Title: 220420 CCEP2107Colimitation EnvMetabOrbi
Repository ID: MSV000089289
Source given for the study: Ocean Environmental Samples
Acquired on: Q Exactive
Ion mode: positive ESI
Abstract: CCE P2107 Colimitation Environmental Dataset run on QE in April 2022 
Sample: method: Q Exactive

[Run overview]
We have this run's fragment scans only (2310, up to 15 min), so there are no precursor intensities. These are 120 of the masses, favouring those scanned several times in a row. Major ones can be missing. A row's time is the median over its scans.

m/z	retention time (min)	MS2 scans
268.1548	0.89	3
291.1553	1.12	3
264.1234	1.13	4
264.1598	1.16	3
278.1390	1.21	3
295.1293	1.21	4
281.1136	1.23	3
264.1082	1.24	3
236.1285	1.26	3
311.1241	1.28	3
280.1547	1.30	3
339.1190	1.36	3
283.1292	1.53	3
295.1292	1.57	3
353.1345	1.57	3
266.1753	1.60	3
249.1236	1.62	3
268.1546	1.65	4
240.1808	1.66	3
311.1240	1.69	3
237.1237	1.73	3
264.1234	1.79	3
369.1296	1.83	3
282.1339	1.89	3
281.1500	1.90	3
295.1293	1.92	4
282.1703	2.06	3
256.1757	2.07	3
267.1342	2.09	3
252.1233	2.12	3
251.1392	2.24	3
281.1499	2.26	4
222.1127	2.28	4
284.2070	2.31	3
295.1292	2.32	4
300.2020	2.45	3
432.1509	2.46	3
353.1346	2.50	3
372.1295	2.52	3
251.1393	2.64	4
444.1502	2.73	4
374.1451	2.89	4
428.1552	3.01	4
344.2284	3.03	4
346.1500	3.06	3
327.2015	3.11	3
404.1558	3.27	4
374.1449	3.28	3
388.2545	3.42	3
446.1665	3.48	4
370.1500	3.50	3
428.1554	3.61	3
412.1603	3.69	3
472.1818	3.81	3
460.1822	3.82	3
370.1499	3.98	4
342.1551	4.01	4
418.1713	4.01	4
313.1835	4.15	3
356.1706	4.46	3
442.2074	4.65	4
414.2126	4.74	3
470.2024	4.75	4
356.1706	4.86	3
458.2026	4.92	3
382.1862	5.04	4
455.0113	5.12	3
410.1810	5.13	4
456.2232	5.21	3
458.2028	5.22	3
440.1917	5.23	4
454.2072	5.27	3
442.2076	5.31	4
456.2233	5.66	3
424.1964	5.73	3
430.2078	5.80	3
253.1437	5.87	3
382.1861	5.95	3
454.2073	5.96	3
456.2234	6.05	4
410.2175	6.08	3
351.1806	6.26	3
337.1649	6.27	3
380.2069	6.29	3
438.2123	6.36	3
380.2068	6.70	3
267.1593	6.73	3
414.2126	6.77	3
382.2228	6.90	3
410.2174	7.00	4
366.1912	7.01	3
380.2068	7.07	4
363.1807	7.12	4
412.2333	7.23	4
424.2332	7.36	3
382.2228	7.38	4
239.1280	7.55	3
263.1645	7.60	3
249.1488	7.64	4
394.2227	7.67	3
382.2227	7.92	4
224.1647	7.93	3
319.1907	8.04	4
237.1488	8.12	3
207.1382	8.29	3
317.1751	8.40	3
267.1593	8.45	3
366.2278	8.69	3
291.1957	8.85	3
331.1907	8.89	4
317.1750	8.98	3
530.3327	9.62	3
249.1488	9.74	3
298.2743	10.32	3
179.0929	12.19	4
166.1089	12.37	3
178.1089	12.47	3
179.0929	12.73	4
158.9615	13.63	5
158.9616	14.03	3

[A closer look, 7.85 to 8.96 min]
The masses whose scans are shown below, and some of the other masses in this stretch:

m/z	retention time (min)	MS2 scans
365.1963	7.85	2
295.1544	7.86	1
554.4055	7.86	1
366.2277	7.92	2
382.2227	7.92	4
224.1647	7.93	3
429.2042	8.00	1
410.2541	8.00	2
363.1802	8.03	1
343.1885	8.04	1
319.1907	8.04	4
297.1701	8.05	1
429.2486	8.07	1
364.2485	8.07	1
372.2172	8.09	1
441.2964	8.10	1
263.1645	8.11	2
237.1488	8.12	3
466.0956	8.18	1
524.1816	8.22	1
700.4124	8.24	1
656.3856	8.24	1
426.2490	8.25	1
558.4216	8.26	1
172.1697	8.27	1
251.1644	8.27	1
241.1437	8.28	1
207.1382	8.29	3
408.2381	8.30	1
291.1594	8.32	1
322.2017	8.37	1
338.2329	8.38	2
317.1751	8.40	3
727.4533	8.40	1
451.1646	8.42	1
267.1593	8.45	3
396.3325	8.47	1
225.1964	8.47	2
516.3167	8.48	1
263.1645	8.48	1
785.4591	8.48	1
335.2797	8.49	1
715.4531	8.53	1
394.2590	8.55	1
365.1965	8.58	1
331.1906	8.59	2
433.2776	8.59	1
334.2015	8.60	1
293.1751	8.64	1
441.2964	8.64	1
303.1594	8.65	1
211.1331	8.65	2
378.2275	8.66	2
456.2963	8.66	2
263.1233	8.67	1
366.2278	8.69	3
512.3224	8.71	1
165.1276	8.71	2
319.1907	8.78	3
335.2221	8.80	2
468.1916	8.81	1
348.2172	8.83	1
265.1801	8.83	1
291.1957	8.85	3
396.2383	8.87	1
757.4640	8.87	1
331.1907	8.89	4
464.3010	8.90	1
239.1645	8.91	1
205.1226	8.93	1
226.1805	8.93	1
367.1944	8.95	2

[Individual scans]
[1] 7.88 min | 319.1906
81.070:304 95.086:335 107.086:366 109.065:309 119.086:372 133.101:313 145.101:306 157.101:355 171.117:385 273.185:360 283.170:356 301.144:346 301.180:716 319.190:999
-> Composition C19H27O4+; not identified further. (p = 1.00).
Peak formulas, by exact mass: 319.190: C19H27O4+ (precursor); 301.180: C19H25O3+ (H2O lost); 283.170: C19H23O2+ (2 H2O lost); 273.185: C18H25O2+ (CH2O2 lost); 171.117: C13H15+ (C6H12O4 lost); 157.101: C12H13+ (C7H14O4 lost); 119.086: C9H11+; 109.065: C7H9O+; 107.086: C8H11+; 95.086: C7H11+; 81.070: C6H9+

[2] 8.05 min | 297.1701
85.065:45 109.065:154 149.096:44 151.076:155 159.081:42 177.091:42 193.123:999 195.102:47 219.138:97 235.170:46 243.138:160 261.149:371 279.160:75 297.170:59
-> Composition C16H25O5+; not identified further. (p = 1.00).
Peak formulas, by exact mass: 297.170: C16H25O5+ (precursor); 279.160: C16H23O4+ (H2O lost); 261.149: C16H21O3+ (2 H2O lost); 243.138: C16H19O2+ (3 H2O lost); 235.170: C15H23O2+ (CH2O3 lost); 219.138: C14H19O2+ (C2H6O3 lost); 195.102: C11H15O3+ (C5H10O2 lost); 193.123: C12H17O2+ (C4H8O3 lost); 177.091: C11H13O2+ (C5H12O3 lost); 159.081: C11H11O+; 151.076: C9H11O2+ (C7H14O3 lost); 149.096: C10H13O+ (C6H12O4 lost); 109.065: C7H9O+ (C9H16O4 lost); 85.065: C5H9O+

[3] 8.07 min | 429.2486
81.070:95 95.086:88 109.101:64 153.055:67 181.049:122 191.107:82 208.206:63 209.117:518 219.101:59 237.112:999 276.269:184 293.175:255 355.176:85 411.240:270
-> Composition C22H37O8+; not identified further. (p = 0.97).
Peak formulas, by exact mass: 411.240: C22H35O7+ (H2O lost); 355.176: C18H27O7+ (C4H10O lost); 293.175: C17H25O4+ (C5H12O4 lost); 237.112: C13H17O4+ (C9H20O4 lost); 219.101: C13H15O3+; 209.117: C12H17O3+; 191.107: C12H15O2+; 181.049: C9H9O4+; 153.055: C8H9O3+; 109.101: C8H13+; 95.086: C7H11+; 81.070: C6H9+

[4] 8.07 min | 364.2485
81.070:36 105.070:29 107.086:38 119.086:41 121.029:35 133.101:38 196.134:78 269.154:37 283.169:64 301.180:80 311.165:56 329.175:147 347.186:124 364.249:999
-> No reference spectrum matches. Formula: undetermined. Fragments with one fitting formula: 119.086 C9H11+, 107.086 C8H11+, 105.070 C8H9+, 81.070 C6H9+.

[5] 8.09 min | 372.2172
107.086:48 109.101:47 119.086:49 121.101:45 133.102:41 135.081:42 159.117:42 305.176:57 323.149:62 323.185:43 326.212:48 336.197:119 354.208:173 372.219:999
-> Composition C22H30NO4+; not identified further. (p = 1.00).
Peak formulas, by exact mass: 372.219: C22H30NO4+ (precursor); 354.208: C22H28NO3+ (H2O lost); 336.197: C22H26NO2+ (2 H2O lost); 326.212: C21H28NO2+ (CH2O2 lost); 305.176: C18H25O4+ (C4H5N lost); 159.117: C12H15+; 119.086: C9H11+; 109.101: C8H13+; 107.086: C8H11+

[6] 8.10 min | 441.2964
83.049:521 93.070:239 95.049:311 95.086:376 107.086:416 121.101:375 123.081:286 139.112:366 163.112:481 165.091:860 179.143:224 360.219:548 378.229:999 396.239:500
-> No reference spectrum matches. Formula: undetermined. Neutral losses: C2H7N to 396.239. Fragments with one fitting formula: 165.091 C10H13O2+, 163.112 C11H15O+, 139.112 C9H15O+, 123.081 C8H11O+, 107.086 C8H11+, 95.086 C7H11+, 95.049 C6H7O+, 93.070 C7H9+, 83.049 C5H7O+.

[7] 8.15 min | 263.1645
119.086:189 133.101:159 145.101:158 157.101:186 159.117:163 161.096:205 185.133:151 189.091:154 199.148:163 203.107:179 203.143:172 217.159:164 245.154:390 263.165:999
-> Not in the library, but it fragments like Damsin (C=C1C(=O)OC2C1CCC(C)C1CCC(=O)C12C) offset by +14.0157 = +CH2. Formula C16H22O3, [M+H]+. Most simply one more CH2 (methylated form or homolog), position undetermined. Treat the relationship as a lead only.
Peak formulas, by exact mass: 263.165: C16H23O3+ (precursor); 245.154: C16H21O2+ (H2O lost); 217.159: C15H21O+ (CH2O2 lost); 203.143: C14H19O+ (C2H4O2 lost); 203.107: C13H15O2+ (C3H8O lost); 199.148: C15H19+ (CH2O2 + H2O lost); 189.091: C12H13O2+ (C4H10O lost); 185.133: C14H17+ (C2H6O3 lost); 161.096: C11H13O+ (C5H10O2 lost); 159.117: C12H15+ (C4H8O3 lost); 157.101: C12H13+ (C4H10O3 lost); 119.086: C9H11+ (C7H12O3 lost)

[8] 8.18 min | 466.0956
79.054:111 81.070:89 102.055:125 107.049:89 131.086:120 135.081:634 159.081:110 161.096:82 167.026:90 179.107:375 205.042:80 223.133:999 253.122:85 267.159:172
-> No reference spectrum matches. Formula candidates: C13H25NO15P+, score 0.63. If C13H25NO15P+: assigned product ions: 223.133 C13H19O3+, 179.107 C11H15O2+, 161.096 C11H13O+, 159.081 C11H11O+, 131.086 C10H11+, 107.049 C7H7O+, 102.055 C4H8NO2+, 81.070 C6H9+, 79.054 C6H7+.

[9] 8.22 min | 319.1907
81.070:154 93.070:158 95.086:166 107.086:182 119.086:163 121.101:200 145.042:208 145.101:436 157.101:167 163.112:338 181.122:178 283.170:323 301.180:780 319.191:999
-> Composition C19H27O4+; not identified further. (p = 1.00).
Peak formulas, by exact mass: 319.191: C19H27O4+ (precursor); 301.180: C19H25O3+ (H2O lost); 283.170: C19H23O2+ (2 H2O lost); 181.122: C11H17O2+ (C8H10O2 lost); 163.112: C11H15O+ (C8H12O3 lost); 157.101: C12H13+ (C7H14O4 lost); 119.086: C9H11+; 107.086: C8H11+; 95.086: C7H11+; 93.070: C7H9+; 81.070: C6H9+

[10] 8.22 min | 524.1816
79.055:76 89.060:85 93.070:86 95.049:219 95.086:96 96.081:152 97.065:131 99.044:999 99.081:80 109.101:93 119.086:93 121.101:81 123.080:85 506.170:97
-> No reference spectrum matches. Formula candidates: C30H26N3O6+, score 0.43. Fragments with one fitting formula: 123.080 C8H11O+, 119.086 C9H11+, 109.101 C8H13+, 99.081 C6H11O+, 99.044 C5H7O2+, 97.065 C6H9O+, 96.081 C6H10N+, 95.086 C7H11+, 95.049 C6H7O+, 93.070 C7H9+, 89.060 C4H9O2+, 79.055 C6H7+.

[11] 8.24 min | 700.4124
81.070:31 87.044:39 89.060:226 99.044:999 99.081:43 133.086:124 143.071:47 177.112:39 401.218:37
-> Likely formula C32H58O15 ([M+NH4]+, ion C32H62NO15+). (p = 0.99). Class: Carboxylic acids and derivatives.
Peak formulas, by exact mass: 143.071: C7H11O3+; 99.081: C6H11O+; 99.044: C5H7O2+; 89.060: C4H9O2+

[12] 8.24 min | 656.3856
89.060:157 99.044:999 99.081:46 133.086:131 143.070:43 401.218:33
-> Likely formula C30H54O14 ([M+NH4]+, ion C30H58NO14+). (p = 0.99). Class: Carboxylic acids and derivatives.
Peak formulas, by exact mass: 143.070: C7H11O3+; 99.081: C6H11O+; 99.044: C5H7O2+; 89.060: C4H9O2+

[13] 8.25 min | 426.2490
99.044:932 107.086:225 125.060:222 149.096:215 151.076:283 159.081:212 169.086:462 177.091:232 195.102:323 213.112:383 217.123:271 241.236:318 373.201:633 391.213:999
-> Likely formula C22H32O7 ([M+NH4]+, ion C22H36NO7+). (p = 0.99).
Peak formulas, by exact mass: 391.213: C22H31O6+ (H2O + NH3 lost); 373.201: C22H29O5+ (2 H2O + NH3 lost); 217.123: C14H17O2+; 213.112: C11H17O4+; 195.102: C11H15O3+; 177.091: C11H13O2+; 169.086: C9H13O3+; 159.081: C11H11O+; 151.076: C9H11O2+; 149.096: C10H13O+; 125.060: C7H9O2+; 107.086: C8H11+; 99.044: C5H7O2+

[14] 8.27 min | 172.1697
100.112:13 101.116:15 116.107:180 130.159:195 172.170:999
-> Likely formula C10H21NO ([M+H]+, ion C10H22NO+). (p = 0.90). Class: Carboxylic acids and derivatives.
Peak formulas, by exact mass: 172.170: C10H22NO+ (precursor); 130.159: C8H20N+ (C2H2O lost); 116.107: C6H14NO+ (C4H8 lost); 100.112: C6H14N+ (C4H8O lost)
Candidates for C10H21NO [M+H]+, with the chance of each: N,N-Dibutylacetamide, CCCCN(CCCC)C(C)=O, p=0.30; none of these, p=0.70

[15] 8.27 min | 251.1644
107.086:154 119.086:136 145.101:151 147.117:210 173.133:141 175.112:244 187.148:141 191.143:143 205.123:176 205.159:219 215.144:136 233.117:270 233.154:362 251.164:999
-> Likely formula C15H22O3 ([M+H]+, ion C15H23O3+). (p = 0.88).
Peak formulas, by exact mass: 251.164: C15H23O3+ (precursor); 233.154: C15H21O2+ (H2O lost); 215.144: C15H19O+ (2 H2O lost); 205.159: C14H21O+ (CH2O2 lost); 205.123: C13H17O2+ (C2H6O lost); 191.143: C13H19O+ (C2H4O2 lost); 187.148: C14H19+ (CH2O2 + H2O lost); 175.112: C12H15O+ (C3H8O2 lost); 173.133: C13H17+ (C2H6O3 lost); 147.117: C11H15+ (C4H8O3 lost); 119.086: C9H11+ (C6H12O3 lost); 107.086: C8H11+ (C7H12O3 lost)

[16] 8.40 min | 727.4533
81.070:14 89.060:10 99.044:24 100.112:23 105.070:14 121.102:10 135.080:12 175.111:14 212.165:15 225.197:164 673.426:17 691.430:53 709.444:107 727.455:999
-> Tentative composition C41H63N2O9+. (p = 0.58).
Peak formulas, by exact mass: 727.455: C41H63N2O9+ (precursor); 709.444: C41H61N2O8+ (H2O lost); 691.430: C41H59N2O7+ (2 H2O lost); 225.197: C13H25N2O+; 212.165: C12H22NO2+; 175.111: C12H15O+; 105.070: C8H9+; 100.112: C6H14N+; 99.044: C5H7O2+; 81.070: C6H9+

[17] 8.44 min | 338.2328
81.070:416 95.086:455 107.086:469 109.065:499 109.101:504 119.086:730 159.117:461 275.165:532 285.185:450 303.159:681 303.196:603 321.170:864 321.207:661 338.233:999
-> Composition C19H32NO4+; not identified further. (p = 0.99).
Peak formulas, by exact mass: 338.233: C19H32NO4+ (precursor); 321.207: C19H29O4+ (NH3 lost); 303.196: C19H27O3+ (H2O + NH3 lost); 285.185: C19H25O2+ (2 H2O + NH3 lost); 275.165: C17H23O3+; 159.117: C12H15+ (C7H17NO4 lost); 119.086: C9H11+; 109.101: C8H13+; 109.065: C7H9O+; 107.086: C8H11+; 95.086: C7H11+; 81.070: C6H9+

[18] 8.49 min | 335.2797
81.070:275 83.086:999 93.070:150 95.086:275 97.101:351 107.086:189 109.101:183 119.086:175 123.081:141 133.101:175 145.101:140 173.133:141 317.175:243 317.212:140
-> Likely formula C18H38O5 ([M+H]+, ion C18H39O5+). (p = 0.85).
Peak formulas, by exact mass: 173.133: C13H17+; 123.081: C8H11O+; 119.086: C9H11+; 109.101: C8H13+; 107.086: C8H11+; 97.101: C7H13+; 95.086: C7H11+; 93.070: C7H9+; 83.086: C6H11+; 81.070: C6H9+

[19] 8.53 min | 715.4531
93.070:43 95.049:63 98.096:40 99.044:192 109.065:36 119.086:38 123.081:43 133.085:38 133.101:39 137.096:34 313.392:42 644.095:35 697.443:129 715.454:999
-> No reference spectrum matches. Formula: undetermined. Neutral losses: H2O to 697.443. Fragments with one fitting formula: 123.081 C8H11O+, 119.086 C9H11+, 109.065 C7H9O+, 99.044 C5H7O2+, 98.096 C6H12N+, 95.049 C6H7O+, 93.070 C7H9+.

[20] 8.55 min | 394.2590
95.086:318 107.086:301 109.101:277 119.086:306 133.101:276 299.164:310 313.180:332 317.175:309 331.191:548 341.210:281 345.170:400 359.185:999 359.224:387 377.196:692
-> Likely formula C22H32O5 ([M+NH4]+, ion C22H36NO5+). (p = 0.87).
Peak formulas, by exact mass: 331.191: C20H27O4+; 317.175: C19H25O4+; 313.180: C20H25O3+; 299.164: C19H23O3+; 119.086: C9H11+; 109.101: C8H13+; 107.086: C8H11+; 95.086: C7H11+

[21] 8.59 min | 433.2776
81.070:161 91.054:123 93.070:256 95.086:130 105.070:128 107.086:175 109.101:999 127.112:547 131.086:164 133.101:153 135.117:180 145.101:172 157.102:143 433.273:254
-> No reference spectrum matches. Formula candidates: C26H41O3S+, score 0.40; C20H42NaO8+, score 0.11. Fragments with one fitting formula: 157.102 C12H13+, 135.117 C10H15+, 131.086 C10H11+, 127.112 C8H15O+, 109.101 C8H13+, 107.086 C8H11+, 105.070 C8H9+, 95.086 C7H11+, 93.070 C7H9+, 91.054 C7H7+, 81.070 C6H9+.

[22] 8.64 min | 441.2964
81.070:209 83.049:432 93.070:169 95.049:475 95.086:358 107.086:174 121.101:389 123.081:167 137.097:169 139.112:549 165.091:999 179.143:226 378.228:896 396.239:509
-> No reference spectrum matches. Formula candidates: C23H41N2O6+, score 0.81. If C23H41N2O6+: assigned product ions: 396.239 C21H34NO6+, 378.228 C21H32NO5+, 179.143 C12H19O+, 165.091 C10H13O2+, 139.112 C9H15O+, 137.097 C9H13O+, 123.081 C8H11O+, 107.086 C8H11+, 95.086 C7H11+, 95.049 C6H7O+, 93.070 C7H9+, 83.049 C5H7O+, 81.070 C6H9+. Neutral losses: C2H7N to 396.239.

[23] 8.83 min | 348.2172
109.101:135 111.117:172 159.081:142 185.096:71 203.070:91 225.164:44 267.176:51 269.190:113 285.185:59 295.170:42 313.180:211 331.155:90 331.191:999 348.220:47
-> Likely formula C20H26O4 ([M+NH4]+, ion C20H30NO4+). (p = 0.99).
Peak formulas, by exact mass: 348.220: C20H30NO4+ (precursor); 331.191: C20H27O4+ (NH3 lost); 313.180: C20H25O3+ (H2O + NH3 lost); 295.170: C20H23O2+ (2 H2O + NH3 lost); 285.185: C19H25O2+ (CH5NO2 lost); 269.190: C19H25O+ (CH5NO3 lost); 267.176: C19H23O+; 225.164: C17H21+ (C3H9NO4 lost); 203.070: C12H11O3+ (C8H19NO lost); 185.096: C13H13O+ (C7H17NO3 lost); 159.081: C11H11O+ (C9H19NO3 lost); 111.117: C8H15+; 109.101: C8H13+

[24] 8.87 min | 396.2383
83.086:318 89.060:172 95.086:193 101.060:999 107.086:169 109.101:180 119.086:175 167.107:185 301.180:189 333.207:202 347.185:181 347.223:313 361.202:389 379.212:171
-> Likely formula C21H30O6 ([M+NH4]+, ion C21H34NO6+). (p = 0.99).
Peak formulas, by exact mass: 379.212: C21H31O6+ (NH3 lost); 361.202: C21H29O5+ (H2O + NH3 lost); 347.185: C20H27O5+; 333.207: C20H29O4+ (CH5NO2 lost); 301.180: C19H25O3+; 167.107: C10H15O2+; 119.086: C9H11+; 109.101: C8H13+; 107.086: C8H11+; 101.060: C5H9O2+; 95.086: C7H11+; 83.086: C6H11+
Candidates for C21H30O6 [M+NH4]+, with the chance of each: Nigakilactone a, COC1=CC(C)C2CC3OC(=O)CC4C(C)C(O)C(O)C(C2(C)C1=O)C34C, p=0.08; COC1OC(O)C2C(C)(C)CCC3OC(=O)C45CC(CCC4C312)C(C)C5=O, p=0.05; C=C1C2CCC3C(C2)(C(=O)OC2CCC(C)(C)C4C(OC)OC(O)C243)C1O, p=0.03; none of these, p=0.84

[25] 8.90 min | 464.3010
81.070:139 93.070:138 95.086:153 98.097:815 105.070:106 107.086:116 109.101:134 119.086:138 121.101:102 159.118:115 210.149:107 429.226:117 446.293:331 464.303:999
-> Composition C26H42NO6+; not identified further. (p = 0.97).
Peak formulas, by exact mass: 464.303: C26H42NO6+ (precursor); 210.149: C12H20NO2+; 159.118: C12H15+; 119.086: C9H11+; 109.101: C8H13+; 107.086: C8H11+; 105.070: C8H9+; 98.097: C6H12N+; 95.086: C7H11+; 93.070: C7H9+; 81.070: C6H9+

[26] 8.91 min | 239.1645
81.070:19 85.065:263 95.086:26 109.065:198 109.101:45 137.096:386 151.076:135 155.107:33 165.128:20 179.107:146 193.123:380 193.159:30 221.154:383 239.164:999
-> Likely formula C14H22O3 ([M+H]+, ion C14H23O3+). (p = 0.98).
Peak formulas, by exact mass: 239.164: C14H23O3+ (precursor); 221.154: C14H21O2+ (H2O lost); 193.159: C13H21O+ (CH2O2 lost); 193.123: C12H17O2+ (C2H6O lost); 179.107: C11H15O2+ (C3H8O lost); 165.128: C11H17O+ (C3H6O2 lost); 155.107: C9H15O2+ (C5H8O lost); 151.076: C9H11O2+ (C5H12O lost); 137.096: C9H13O+ (C5H10O2 lost); 109.101: C8H13+ (C6H10O3 lost); 109.065: C7H9O+ (C7H14O2 lost); 95.086: C7H11+ (C7H12O3 lost); 85.065: C5H9O+ (C9H14O2 lost); 81.070: C6H9+ (C8H14O3 lost)

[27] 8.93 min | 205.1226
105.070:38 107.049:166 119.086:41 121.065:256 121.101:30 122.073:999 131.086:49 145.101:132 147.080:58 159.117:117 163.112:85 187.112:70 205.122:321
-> Composition C13H17O2+; not identified further. (p = 1.00).
Peak formulas, by exact mass: 205.122: C13H17O2+ (precursor); 187.112: C13H15O+ (H2O lost); 163.112: C11H15O+ (C2H2O lost); 159.117: C12H15+ (CH2O2 lost); 147.080: C10H11O+ (C3H6O lost); 131.086: C10H11+ (C3H6O2 lost); 122.073: C8H10O+•; 121.065: C8H9O+ (C5H8O lost); 119.086: C9H11+ (C4H6O2 lost); 107.049: C7H7O+ (C6H10O lost)

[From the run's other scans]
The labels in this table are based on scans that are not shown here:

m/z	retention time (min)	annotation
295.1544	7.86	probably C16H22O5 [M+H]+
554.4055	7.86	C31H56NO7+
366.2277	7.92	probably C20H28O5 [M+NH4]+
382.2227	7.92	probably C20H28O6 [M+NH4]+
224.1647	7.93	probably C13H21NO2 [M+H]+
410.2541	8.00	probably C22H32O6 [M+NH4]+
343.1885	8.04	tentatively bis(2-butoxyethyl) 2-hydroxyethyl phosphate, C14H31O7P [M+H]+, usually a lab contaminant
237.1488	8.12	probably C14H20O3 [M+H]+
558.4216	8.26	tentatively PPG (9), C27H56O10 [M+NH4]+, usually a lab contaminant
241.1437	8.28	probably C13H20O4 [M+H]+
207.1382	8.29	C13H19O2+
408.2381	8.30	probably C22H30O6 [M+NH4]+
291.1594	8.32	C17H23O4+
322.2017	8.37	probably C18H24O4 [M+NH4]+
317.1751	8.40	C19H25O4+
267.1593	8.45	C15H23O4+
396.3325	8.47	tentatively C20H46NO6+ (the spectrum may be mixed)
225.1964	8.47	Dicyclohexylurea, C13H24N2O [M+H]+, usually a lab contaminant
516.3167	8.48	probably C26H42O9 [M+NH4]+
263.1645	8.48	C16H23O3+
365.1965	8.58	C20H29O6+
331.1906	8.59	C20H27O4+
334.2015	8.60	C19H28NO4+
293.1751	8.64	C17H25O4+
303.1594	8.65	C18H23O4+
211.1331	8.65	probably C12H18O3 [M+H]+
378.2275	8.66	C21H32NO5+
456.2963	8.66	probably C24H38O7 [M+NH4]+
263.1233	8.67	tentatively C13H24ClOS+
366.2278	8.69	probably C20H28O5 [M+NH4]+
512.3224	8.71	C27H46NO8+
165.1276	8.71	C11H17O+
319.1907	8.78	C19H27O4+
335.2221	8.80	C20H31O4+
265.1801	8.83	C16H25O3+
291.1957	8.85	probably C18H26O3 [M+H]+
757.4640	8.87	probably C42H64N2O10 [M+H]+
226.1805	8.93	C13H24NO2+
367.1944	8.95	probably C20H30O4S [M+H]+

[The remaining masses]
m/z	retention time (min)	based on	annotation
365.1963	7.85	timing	probably [M+H]+ of the molecule that gives 382.2227 (C20H28O6)
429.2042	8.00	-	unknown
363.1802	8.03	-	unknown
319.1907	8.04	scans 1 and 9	C19H27O4+
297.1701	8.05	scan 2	C16H25O5+
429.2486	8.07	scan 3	C22H37O8+
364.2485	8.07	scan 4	unknown
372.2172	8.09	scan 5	C22H30NO4+
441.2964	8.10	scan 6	unknown
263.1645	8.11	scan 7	probably C16H22O3 [M+H]+
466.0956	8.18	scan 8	unknown
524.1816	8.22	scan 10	unknown
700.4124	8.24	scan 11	probably C32H58O15 [M+NH4]+
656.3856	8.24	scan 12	probably C30H54O14 [M+NH4]+
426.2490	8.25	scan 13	probably C22H32O7 [M+NH4]+
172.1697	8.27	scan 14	probably C10H21NO [M+H]+
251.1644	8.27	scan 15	probably C15H22O3 [M+H]+
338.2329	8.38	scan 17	C19H32NO4+
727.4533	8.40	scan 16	tentatively C41H63N2O9+
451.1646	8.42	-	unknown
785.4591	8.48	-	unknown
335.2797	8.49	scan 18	probably C18H38O5 [M+H]+
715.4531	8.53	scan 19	unknown
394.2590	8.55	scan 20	probably C22H32O5 [M+NH4]+
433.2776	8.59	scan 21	unknown
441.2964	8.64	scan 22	unknown
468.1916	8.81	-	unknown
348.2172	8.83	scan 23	probably C20H26O4 [M+NH4]+
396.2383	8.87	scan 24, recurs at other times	probably C21H30O6 [M+NH4]+ (perhaps background, or a peak's tail)
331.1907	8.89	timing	probably [M+H]+ of the molecule that gives 348.2172 (C20H26O4)
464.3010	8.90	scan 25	C26H42NO6+
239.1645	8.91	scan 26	probably C14H22O3 [M+H]+
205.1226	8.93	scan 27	C13H17O2+

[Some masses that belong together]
- At 7.92 min, 2 masses probably come from one molecule, C20H28O6: 382.2227 [M+NH4]+ and 365.1963 [M+H]+.
- At 8.83 min, 2 masses probably come from one molecule, C20H26O4: 348.2172 [M+NH4]+ and 331.1907 [M+H]+.